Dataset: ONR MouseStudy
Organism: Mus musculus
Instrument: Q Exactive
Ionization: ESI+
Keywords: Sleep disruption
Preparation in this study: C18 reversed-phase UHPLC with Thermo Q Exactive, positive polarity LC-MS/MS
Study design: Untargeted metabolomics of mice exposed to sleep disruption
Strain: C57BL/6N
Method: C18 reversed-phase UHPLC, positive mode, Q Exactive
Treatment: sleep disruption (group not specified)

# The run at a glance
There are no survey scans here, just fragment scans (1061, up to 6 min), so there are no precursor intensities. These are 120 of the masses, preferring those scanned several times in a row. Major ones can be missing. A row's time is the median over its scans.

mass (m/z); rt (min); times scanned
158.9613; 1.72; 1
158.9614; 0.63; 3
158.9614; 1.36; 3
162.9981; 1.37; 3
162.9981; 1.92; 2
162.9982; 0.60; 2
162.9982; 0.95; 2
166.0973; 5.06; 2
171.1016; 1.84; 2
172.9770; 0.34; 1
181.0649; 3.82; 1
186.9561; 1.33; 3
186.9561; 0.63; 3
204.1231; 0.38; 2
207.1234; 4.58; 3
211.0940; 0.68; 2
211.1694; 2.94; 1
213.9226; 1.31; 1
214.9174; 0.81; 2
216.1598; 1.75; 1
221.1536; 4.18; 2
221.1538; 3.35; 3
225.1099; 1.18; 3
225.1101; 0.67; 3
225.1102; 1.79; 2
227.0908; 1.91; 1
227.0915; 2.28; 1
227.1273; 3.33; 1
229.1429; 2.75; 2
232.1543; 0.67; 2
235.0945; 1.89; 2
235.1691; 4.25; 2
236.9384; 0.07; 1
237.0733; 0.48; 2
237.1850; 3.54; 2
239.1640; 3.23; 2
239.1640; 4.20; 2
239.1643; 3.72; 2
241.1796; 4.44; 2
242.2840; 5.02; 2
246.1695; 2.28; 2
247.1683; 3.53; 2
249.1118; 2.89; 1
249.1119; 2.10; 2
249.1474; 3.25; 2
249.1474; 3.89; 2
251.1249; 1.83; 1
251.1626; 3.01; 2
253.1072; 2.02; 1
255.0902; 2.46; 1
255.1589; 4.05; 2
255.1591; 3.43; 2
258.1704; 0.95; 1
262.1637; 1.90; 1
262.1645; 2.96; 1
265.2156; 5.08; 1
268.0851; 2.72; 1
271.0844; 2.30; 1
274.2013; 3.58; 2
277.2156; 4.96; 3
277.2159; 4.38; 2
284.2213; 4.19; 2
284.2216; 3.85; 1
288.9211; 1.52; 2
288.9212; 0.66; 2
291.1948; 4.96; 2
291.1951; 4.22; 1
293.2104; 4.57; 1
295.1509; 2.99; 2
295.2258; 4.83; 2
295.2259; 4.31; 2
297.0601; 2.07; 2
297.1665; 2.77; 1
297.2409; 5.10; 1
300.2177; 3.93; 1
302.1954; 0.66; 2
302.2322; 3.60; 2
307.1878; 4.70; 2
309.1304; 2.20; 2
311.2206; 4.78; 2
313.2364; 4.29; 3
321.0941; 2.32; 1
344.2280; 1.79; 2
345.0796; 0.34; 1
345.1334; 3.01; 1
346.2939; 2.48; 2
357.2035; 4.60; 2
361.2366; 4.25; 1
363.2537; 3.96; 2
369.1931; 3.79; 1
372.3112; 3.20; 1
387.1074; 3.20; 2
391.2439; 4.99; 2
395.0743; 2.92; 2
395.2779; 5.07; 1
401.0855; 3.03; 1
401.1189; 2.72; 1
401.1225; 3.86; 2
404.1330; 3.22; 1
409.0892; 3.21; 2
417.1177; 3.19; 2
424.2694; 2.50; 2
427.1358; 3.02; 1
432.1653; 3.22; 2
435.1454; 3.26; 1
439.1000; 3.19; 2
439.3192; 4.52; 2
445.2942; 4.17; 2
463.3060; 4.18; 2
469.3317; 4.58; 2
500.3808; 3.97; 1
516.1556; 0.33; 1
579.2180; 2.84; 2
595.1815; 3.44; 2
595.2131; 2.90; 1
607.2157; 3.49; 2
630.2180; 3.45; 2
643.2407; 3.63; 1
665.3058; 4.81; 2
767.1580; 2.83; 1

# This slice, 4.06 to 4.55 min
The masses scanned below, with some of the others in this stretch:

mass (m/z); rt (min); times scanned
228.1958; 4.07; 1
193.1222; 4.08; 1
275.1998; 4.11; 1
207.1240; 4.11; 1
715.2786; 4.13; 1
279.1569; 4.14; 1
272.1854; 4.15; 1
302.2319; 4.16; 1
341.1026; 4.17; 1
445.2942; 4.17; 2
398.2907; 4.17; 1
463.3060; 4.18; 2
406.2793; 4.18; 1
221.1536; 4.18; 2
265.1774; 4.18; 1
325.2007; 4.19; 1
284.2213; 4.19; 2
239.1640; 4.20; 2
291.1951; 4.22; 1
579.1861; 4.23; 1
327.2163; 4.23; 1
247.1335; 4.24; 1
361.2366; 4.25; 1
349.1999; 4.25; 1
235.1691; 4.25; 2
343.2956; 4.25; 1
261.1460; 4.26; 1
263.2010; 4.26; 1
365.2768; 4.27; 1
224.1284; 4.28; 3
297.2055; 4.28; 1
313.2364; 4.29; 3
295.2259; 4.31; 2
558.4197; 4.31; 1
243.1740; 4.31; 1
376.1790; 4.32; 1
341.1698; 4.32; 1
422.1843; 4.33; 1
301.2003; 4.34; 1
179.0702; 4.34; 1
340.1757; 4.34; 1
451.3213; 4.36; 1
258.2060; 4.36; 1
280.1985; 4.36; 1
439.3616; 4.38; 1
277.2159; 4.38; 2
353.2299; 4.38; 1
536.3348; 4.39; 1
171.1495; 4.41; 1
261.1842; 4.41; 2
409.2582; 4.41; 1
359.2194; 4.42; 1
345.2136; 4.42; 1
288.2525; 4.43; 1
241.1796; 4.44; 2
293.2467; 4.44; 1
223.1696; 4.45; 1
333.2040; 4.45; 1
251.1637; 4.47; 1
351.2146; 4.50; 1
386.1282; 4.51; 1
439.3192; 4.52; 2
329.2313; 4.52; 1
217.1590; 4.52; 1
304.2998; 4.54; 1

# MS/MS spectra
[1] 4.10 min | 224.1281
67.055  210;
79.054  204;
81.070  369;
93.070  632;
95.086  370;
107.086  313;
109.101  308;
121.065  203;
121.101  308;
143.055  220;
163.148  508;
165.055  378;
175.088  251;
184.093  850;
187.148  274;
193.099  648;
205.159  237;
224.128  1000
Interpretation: Best ion formula, uncertain: C12H18NO3+.
Peak assignments:
- m/z 67.055 C5H7+
- m/z 79.054 C6H7+
- m/z 81.070 C6H9+
- m/z 93.070 C7H9+
- m/z 95.086 C7H11+
- m/z 107.086 C8H11+
- m/z 109.101 C8H13+
- m/z 121.065 C8H9O+
- m/z 121.101 C9H13+
- m/z 165.055 C9H9O3+
- m/z 224.128 precursor

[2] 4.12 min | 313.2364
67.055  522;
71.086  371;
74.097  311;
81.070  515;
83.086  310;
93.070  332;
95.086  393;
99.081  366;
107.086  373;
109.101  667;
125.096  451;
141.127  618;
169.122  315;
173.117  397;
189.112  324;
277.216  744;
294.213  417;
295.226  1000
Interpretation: The ion is C18H33O4+.
Ranked candidates for C18H32O4 [M+H]+:
- CCCCCC(=O)CCCC(=O)CCCCCCCC(=O)O (in silico): 0.08
- something else: 0.92
Peak assignments:
- m/z 67.055 C5H7+
- m/z 71.086 C5H11+
- m/z 81.070 C6H9+
- m/z 83.086 C6H11+
- m/z 93.070 C7H9+
- m/z 95.086 C7H11+
- m/z 99.081 C6H11O+
- m/z 107.086 C8H11+
- m/z 109.101 C8H13+
- m/z 125.096 C8H13O+
- m/z 141.127 C9H17O+
- m/z 169.122 C10H17O2+
- m/z 173.117 C9H17O3+
- m/z 189.112 C9H17O4+
- m/z 277.216 C18H29O2+
- m/z 295.226 C18H31O3+

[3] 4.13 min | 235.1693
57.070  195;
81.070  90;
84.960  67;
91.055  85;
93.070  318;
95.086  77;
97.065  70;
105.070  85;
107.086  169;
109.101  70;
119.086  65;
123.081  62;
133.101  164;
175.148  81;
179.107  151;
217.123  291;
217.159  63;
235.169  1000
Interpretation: Likely formula C15H22O2 ([M+H]+, ion C15H23O2+).
Peak assignments:
- m/z 57.070 C4H9+
- m/z 81.070 C6H9+
- m/z 91.055 C7H7+
- m/z 93.070 C7H9+
- m/z 95.086 C7H11+
- m/z 97.065 C6H9O+
- m/z 105.070 C8H9+
- m/z 107.086 C8H11+
- m/z 109.101 C8H13+
- m/z 119.086 C9H11+
- m/z 123.081 C8H11O+
- m/z 133.101 C10H13+
- m/z 175.148 C13H19+
- m/z 179.107 C11H15O2+
- m/z 217.159 C15H21O+
- m/z 235.169 precursor

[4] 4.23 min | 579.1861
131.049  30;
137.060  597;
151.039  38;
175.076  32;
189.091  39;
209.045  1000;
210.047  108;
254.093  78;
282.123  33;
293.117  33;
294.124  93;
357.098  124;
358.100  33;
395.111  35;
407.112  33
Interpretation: Tentative formulas, best first: C31H31O11+, score 0.23. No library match.

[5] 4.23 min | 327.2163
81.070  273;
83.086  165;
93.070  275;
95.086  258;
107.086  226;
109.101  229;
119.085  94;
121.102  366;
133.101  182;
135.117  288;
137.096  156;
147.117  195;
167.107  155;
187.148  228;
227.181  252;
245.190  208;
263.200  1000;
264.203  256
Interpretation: Likely formula C18H30O5 ([M+H]+, ion C18H31O5+).
Peak assignments:
- m/z 81.070 C6H9+
- m/z 83.086 C6H11+
- m/z 93.070 C7H9+
- m/z 95.086 C7H11+
- m/z 107.086 C8H11+
- m/z 109.101 C8H13+
- m/z 119.085 C9H11+
- m/z 121.102 C9H13+
- m/z 133.101 C10H13+
- m/z 135.117 C10H15+
- m/z 137.096 C9H13O+
- m/z 147.117 C11H15+
- m/z 167.107 C10H15O2+
- m/z 227.181 C17H23+
- m/z 245.190 C17H25O+
- m/z 263.200 C17H27O2+

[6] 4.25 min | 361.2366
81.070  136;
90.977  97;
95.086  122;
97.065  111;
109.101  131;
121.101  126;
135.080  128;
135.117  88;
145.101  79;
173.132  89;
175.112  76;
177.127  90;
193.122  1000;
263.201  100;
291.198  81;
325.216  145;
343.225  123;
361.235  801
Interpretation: The ion is C22H33O4+.
Peak assignments:
- m/z 81.070 C6H9+
- m/z 95.086 C7H11+
- m/z 97.065 C6H9O+
- m/z 109.101 C8H13+
- m/z 121.101 C9H13+
- m/z 135.080 C9H11O+
- m/z 135.117 C10H15+
- m/z 145.101 C11H13+
- m/z 173.132 C13H17+
- m/z 175.112 C12H15O+
- m/z 177.127 C12H17O+
- m/z 193.122 C12H17O2+
- m/z 263.201 C17H27O2+
- m/z 325.216 C22H29O2+
- m/z 343.225 C22H31O3+
- m/z 361.235 precursor

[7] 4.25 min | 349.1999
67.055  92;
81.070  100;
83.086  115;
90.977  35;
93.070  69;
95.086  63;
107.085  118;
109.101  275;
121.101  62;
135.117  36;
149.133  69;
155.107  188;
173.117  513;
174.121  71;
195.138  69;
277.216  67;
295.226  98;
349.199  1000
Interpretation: Comes out with scan 5, and together they fit one molecule, C18H30O5, as [M+H]+ there and [M+Na]+ here. That would make the ion C18H30NaO5+.
Peak assignments:
- m/z 67.055 C5H7+
- m/z 81.070 C6H9+
- m/z 83.086 C6H11+
- m/z 93.070 C7H9+
- m/z 95.086 C7H11+
- m/z 107.085 C8H11+
- m/z 109.101 C8H13+
- m/z 121.101 C9H13+
- m/z 135.117 C10H15+
- m/z 149.133 C11H17+
- m/z 155.107 C9H15O2+
- m/z 173.117 C9H17O3+
- m/z 195.138 C12H19O2+
- m/z 349.199 precursor

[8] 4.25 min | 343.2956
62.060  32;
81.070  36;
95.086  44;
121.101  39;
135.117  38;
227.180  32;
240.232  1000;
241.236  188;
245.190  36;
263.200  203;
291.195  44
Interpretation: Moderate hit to Lauramidopropyl betaine, CCCCCCCCCCCC(=O)NCCC[N+](C)(C)CC(=O)O; C19H39N2O3 as [M]+. The formula is firmer than the structure. Chain isomers are possible.
Peak assignments:
- m/z 95.086 C7H11+
- m/z 240.232 C15H30NO+

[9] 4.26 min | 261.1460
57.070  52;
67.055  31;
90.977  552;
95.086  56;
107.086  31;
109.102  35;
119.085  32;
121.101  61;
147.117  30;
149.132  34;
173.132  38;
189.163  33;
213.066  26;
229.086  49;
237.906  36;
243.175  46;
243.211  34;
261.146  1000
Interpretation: The ion is C14H22NaO3+. Another ion of the same compound would help confirm this.

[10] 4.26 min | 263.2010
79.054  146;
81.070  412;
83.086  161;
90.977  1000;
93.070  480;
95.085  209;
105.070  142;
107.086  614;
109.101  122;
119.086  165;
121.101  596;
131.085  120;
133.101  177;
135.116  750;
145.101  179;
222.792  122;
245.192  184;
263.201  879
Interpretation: The ion is C17H27O2+.
Peak assignments:
- m/z 79.054 C6H7+
- m/z 81.070 C6H9+
- m/z 83.086 C6H11+
- m/z 93.070 C7H9+
- m/z 95.085 C7H11+
- m/z 105.070 C8H9+
- m/z 107.086 C8H11+
- m/z 109.101 C8H13+
- m/z 119.086 C9H11+
- m/z 121.101 C9H13+
- m/z 131.085 C10H11+
- m/z 133.101 C10H13+
- m/z 135.116 C10H15+
- m/z 145.101 C11H13+
- m/z 263.201 precursor

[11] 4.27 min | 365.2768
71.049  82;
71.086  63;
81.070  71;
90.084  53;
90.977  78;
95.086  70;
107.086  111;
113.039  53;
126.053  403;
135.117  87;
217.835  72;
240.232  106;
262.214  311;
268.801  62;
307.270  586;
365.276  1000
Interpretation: Likely Lauramidopropyl betaine, CCCCCCCCCCCC(=O)NCCC[N+](C)(C)CC(=O)[O-] or a close isomer (C19H38N2O3, [M+Na]+). Likely class: Carboxylic acids and derivatives.
Peak assignments:
- m/z 71.049 C4H7O+
- m/z 71.086 C5H11+
- m/z 81.070 C6H9+
- m/z 95.086 C7H11+
- m/z 107.086 C8H11+
- m/z 113.039 C9H5+
- m/z 126.053 C4H9NNaO2+
- m/z 135.117 C10H15+
- m/z 240.232 C15H30NO+
- m/z 262.214 C15H29NNaO+
- m/z 307.270 C17H36N2NaO+
- m/z 365.276 precursor

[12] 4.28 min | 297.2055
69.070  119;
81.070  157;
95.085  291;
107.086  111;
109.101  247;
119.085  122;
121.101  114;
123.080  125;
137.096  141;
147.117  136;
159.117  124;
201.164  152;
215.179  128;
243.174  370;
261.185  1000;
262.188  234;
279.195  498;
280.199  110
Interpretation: The ion is C17H29O4+.
Peak assignments:
- m/z 69.070 C5H9+
- m/z 81.070 C6H9+
- m/z 95.085 C7H11+
- m/z 107.086 C8H11+
- m/z 109.101 C8H13+
- m/z 119.085 C9H11+
- m/z 121.101 C9H13+
- m/z 123.080 C8H11O+
- m/z 137.096 C9H13O+
- m/z 147.117 C11H15+
- m/z 159.117 C12H15+
- m/z 201.164 C15H21+
- m/z 215.179 C16H23+
- m/z 243.174 C17H23O+
- m/z 261.185 C17H25O2+
- m/z 279.195 C17H27O3+

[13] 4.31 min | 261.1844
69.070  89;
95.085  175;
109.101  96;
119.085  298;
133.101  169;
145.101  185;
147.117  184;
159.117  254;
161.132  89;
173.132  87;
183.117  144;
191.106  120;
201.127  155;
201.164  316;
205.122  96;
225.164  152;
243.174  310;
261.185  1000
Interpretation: The ion is C17H25O2+.
Peak assignments:
- m/z 69.070 C5H9+
- m/z 95.085 C7H11+
- m/z 109.101 C8H13+
- m/z 119.085 C9H11+
- m/z 133.101 C10H13+
- m/z 145.101 C11H13+
- m/z 147.117 C11H15+
- m/z 159.117 C12H15+
- m/z 161.132 C12H17+
- m/z 173.132 C13H17+
- m/z 183.117 C14H15+
- m/z 191.106 C12H15O2+
- m/z 201.127 C14H17O+
- m/z 201.164 C15H21+
- m/z 205.122 C13H17O2+
- m/z 225.164 C17H21+
- m/z 243.174 C17H23O+
- m/z 261.185 precursor

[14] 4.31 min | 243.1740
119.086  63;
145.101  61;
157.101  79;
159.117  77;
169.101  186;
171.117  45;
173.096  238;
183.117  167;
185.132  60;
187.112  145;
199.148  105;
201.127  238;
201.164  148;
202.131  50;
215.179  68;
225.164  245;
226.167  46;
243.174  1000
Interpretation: The ion is C17H23O+.
Peak assignments:
- m/z 119.086 C9H11+
- m/z 145.101 C11H13+
- m/z 157.101 C12H13+
- m/z 159.117 C12H15+
- m/z 169.101 C13H13+
- m/z 171.117 C13H15+
- m/z 173.096 C12H13O+
- m/z 183.117 C14H15+
- m/z 185.132 C14H17+
- m/z 187.112 C13H15O+
- m/z 199.148 C15H19+
- m/z 201.127 C14H17O+
- m/z 201.164 C15H21+
- m/z 215.179 C16H23+
- m/z 225.164 C17H21+
- m/z 243.174 precursor

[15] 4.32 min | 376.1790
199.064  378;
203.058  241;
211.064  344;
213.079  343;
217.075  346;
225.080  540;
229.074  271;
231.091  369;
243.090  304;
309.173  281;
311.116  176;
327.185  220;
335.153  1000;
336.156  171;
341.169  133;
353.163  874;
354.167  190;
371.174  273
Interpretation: No confident formula. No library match.

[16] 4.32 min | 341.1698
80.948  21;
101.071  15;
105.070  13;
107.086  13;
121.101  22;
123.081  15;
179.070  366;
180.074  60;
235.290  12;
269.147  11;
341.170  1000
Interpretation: Fragments with one fitting formula: 121.101 C9H13+. Tentative formulas, best first: C16H25N2O6+, score 0.29. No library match.

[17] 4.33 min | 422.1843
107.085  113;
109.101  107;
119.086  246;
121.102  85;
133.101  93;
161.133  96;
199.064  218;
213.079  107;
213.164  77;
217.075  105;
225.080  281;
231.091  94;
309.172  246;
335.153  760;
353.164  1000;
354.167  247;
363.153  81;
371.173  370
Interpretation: Fragments with one fitting formula: 161.133 C12H17+, 133.101 C10H13+, 121.102 C9H13+, 119.086 C9H11+, 109.101 C8H13+, 107.085 C8H11+. No confident formula. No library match.

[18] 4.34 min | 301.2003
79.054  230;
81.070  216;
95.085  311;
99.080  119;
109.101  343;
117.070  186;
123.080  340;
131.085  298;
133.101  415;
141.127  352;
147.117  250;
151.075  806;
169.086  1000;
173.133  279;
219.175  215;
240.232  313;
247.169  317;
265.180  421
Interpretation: The ion is C16H29O5+.
Peak assignments:
- m/z 79.054 C6H7+
- m/z 81.070 C6H9+
- m/z 95.085 C7H11+
- m/z 99.080 C6H11O+
- m/z 109.101 C8H13+
- m/z 117.070 C9H9+
- m/z 123.080 C8H11O+
- m/z 131.085 C10H11+
- m/z 133.101 C10H13+
- m/z 141.127 C9H17O+
- m/z 147.117 C11H15+
- m/z 151.075 C9H11O2+
- m/z 169.086 C9H13O3+
- m/z 173.133 C13H17+
- m/z 219.175 C15H23O+
- m/z 247.169 C16H23O2+
- m/z 265.180 C16H25O3+

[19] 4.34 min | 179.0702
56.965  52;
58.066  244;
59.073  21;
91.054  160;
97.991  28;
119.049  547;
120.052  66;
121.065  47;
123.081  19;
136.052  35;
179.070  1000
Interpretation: Likely formula C10H10O3 ([M+H]+, ion C10H11O3+).
Peak assignments:
- m/z 91.054 C7H7+
- m/z 119.049 C8H7O+
- m/z 121.065 C8H9O+
- m/z 179.070 precursor

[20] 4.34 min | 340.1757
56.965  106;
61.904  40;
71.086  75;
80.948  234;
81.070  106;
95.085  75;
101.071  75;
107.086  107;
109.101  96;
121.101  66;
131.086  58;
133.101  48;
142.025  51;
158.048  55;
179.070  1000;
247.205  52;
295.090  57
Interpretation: Fragments with one fitting formula: 131.086 C10H11+, 121.101 C9H13+, 109.101 C8H13+, 107.086 C8H11+, 101.071 C4H9N2O+, 95.085 C7H11+, 81.070 C6H9+, 71.086 C5H11+. Tentative formulas, best first: C17H26NO6+, score 0.34. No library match.

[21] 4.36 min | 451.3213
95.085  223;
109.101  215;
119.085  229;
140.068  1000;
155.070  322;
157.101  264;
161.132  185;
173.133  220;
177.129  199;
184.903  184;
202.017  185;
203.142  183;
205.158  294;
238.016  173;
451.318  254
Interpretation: Fragments with one fitting formula: 173.133 C13H17+, 161.132 C12H17+, 157.101 C12H13+, 119.085 C9H11+, 109.101 C8H13+, 95.085 C7H11+. No confident formula. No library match.

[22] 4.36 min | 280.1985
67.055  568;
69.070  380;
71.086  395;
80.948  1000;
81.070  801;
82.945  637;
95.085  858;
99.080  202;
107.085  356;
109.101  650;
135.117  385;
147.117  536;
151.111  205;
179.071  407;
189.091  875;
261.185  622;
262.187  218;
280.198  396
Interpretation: Fragments with one fitting formula: 109.101 C8H13+, 95.085 C7H11+, 81.070 C6H9+, 71.086 C5H11+, 69.070 C5H9+, 67.055 C5H7+. No confident formula. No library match.

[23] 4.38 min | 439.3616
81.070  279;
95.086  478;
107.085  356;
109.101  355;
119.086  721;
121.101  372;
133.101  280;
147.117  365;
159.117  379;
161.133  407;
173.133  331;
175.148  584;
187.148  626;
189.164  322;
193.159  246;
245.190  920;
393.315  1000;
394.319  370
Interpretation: Fragments with one fitting formula: 173.133 C13H17+, 161.133 C12H17+, 159.117 C12H15+, 147.117 C11H15+, 133.101 C10H13+, 121.101 C9H13+, 119.086 C9H11+, 109.101 C8H13+, 107.085 C8H11+, 95.086 C7H11+, 81.070 C6H9+. No confident formula. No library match.

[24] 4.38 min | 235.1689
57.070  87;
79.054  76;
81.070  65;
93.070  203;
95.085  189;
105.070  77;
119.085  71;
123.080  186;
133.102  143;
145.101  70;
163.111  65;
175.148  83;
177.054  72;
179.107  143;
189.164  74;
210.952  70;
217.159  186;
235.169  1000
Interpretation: Likely formula C15H22O2 ([M+H]+, ion C15H23O2+).
Peak assignments:
- m/z 57.070 C4H9+
- m/z 79.054 C6H7+
- m/z 81.070 C6H9+
- m/z 93.070 C7H9+
- m/z 95.085 C7H11+
- m/z 105.070 C8H9+
- m/z 119.085 C9H11+
- m/z 123.080 C8H11O+
- m/z 133.102 C10H13+
- m/z 145.101 C11H13+
- m/z 163.111 C11H15O+
- m/z 175.148 C13H19+
- m/z 179.107 C11H15O2+
- m/z 189.164 C14H21+
- m/z 217.159 C15H21O+
- m/z 235.169 precursor

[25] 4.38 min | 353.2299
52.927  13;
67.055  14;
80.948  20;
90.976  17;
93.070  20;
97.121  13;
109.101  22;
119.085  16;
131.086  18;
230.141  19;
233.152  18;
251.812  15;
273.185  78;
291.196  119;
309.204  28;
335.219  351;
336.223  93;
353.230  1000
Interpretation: Likely formula C18H34O5 ([M+Na]+, ion C18H34NaO5+). A better scan would help confirm this.
Peak assignments:
- m/z 93.070 C7H9+
- m/z 109.101 C8H13+
- m/z 119.085 C9H11+
- m/z 131.086 C10H11+
- m/z 335.219 C18H32NaO4+
- m/z 353.230 precursor

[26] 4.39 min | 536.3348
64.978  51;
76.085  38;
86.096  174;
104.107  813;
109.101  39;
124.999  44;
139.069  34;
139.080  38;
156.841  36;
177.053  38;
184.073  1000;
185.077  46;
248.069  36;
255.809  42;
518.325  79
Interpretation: A weak lead: LPC 18:2;O, C26H50NO8P, [M+H]+.
Peak assignments:
- m/z 86.096 C5H12N+
- m/z 104.107 C5H14NO+
- m/z 124.999 C2H6O4P+
- m/z 184.073 C5H15NO4P+
- m/z 518.325 C26H49NO7P+

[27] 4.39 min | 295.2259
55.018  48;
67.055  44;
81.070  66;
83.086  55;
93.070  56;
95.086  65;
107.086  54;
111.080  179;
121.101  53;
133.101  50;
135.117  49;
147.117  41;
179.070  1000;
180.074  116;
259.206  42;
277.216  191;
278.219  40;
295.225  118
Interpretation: The ion is C18H31O3+. Some main peaks are unassigned, so the spectrum may be mixed.

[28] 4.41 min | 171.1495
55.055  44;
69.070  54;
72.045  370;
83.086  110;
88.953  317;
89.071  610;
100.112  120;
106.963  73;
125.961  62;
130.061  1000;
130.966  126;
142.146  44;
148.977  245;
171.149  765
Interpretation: Likely formula C9H18N2O ([M+H]+, ion C9H19N2O+).

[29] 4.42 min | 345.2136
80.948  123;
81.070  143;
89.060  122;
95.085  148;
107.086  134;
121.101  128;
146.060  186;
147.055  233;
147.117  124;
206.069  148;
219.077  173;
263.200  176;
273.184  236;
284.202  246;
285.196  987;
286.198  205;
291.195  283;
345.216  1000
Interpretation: Fragments with one fitting formula: 147.117 C11H15+, 121.101 C9H13+, 107.086 C8H11+, 95.085 C7H11+, 89.060 C4H9O2+, 81.070 C6H9+. No confident formula. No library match.

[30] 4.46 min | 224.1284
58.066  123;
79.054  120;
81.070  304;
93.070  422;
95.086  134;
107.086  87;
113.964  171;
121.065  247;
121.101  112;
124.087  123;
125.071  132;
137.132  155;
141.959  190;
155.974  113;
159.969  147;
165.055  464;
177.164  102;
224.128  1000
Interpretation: Best ion formula, uncertain: C12H18NO3+.
Peak assignments:
- m/z 58.066 C3H8N+
- m/z 79.054 C6H7+
- m/z 81.070 C6H9+
- m/z 93.070 C7H9+
- m/z 95.086 C7H11+
- m/z 107.086 C8H11+
- m/z 121.065 C8H9O+
- m/z 121.101 C9H13+
- m/z 137.132 C10H17+
- m/z 165.055 C9H9O3+
- m/z 224.128 precursor

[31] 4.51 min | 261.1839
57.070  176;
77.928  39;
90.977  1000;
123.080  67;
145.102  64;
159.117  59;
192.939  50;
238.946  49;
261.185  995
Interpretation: Best ion formula, uncertain: C17H25O2+.

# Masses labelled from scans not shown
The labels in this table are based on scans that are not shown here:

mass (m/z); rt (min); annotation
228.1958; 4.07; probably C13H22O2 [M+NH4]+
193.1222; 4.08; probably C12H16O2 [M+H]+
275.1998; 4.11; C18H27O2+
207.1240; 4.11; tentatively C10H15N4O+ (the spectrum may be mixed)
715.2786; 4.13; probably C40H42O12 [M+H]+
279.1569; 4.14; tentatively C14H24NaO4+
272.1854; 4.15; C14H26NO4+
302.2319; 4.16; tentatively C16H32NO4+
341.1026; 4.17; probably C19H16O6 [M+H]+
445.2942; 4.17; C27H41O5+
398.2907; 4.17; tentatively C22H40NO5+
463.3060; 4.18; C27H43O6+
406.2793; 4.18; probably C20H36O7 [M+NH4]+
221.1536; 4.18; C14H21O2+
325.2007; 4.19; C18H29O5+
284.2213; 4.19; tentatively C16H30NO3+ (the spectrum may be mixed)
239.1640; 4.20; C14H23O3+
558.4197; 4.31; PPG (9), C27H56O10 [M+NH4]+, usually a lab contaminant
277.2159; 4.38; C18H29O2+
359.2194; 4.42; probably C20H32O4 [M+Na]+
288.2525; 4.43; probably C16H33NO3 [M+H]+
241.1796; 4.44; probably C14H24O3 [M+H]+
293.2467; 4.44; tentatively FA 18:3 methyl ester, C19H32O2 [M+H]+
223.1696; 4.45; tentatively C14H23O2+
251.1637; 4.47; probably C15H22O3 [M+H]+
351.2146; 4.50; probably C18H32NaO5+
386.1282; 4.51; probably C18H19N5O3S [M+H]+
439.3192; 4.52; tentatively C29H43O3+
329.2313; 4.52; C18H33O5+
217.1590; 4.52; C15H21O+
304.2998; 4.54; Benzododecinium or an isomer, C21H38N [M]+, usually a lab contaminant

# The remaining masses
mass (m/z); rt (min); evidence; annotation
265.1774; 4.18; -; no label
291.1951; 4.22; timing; probably [M+H-2H2O]+ of the molecule that gives 327.2163 (C18H30O5)
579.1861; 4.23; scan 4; no label
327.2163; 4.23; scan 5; probably C18H30O5 [M+H]+
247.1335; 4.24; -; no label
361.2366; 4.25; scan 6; C22H33O4+
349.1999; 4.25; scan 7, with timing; probably [M+Na]+ of the molecule that gives 327.2163 (C18H30O5)
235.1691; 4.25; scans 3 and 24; probably C15H22O2 [M+H]+
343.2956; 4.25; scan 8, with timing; tentatively Lauramidopropyl betaine or an isomer, C19H39N2O3 [M]+, usually a lab contaminant, though it may just be [M+H]+ of the molecule that gives 365.2768 (likely Lauramidopropyl betaine or an isomer), usually a lab contaminant
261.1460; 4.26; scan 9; probably C14H22NaO3+
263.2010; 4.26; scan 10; C17H27O2+
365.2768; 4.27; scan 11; likely Lauramidopropyl betaine or an isomer, C19H38N2O3 [M+Na]+, usually a lab contaminant
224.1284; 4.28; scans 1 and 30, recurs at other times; tentatively C12H18NO3+ (perhaps background, or a peak's tail)
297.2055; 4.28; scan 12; C17H29O4+
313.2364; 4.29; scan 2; C18H33O4+
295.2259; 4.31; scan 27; probably C18H31O3+ (the spectrum may be mixed)
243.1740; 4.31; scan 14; C17H23O+
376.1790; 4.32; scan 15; no label
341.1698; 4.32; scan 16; no label
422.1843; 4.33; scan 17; no label
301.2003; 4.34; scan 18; C16H29O5+
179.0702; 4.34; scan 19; probably C10H10O3 [M+H]+
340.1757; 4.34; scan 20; no label
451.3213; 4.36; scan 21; no label
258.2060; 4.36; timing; probably [M+NH4]+ of the molecule that gives 241.1796 (C14H24O3)
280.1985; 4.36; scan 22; no label
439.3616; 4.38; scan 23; no label
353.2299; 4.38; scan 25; probably C18H34O5 [M+Na]+
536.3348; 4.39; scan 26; tentatively LPC 18:2;O, C26H50NO8P [M+H]+
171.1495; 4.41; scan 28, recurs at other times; probably C9H18N2O [M+H]+ (perhaps background, or a peak's tail)
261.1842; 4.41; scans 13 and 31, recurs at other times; C17H25O2+ (perhaps background, or a peak's tail)
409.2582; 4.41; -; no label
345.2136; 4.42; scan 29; no label
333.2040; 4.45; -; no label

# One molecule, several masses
- At 4.23 min, 3 masses probably come from one molecule, C18H30O5: 327.2163 [M+H]+, 349.1999 [M+Na]+ and 291.1951 [M+H-2H2O]+.
- At 4.44 min, 2 masses probably come from one molecule, C14H24O3: 241.1796 [M+H]+ and 258.2060 [M+NH4]+.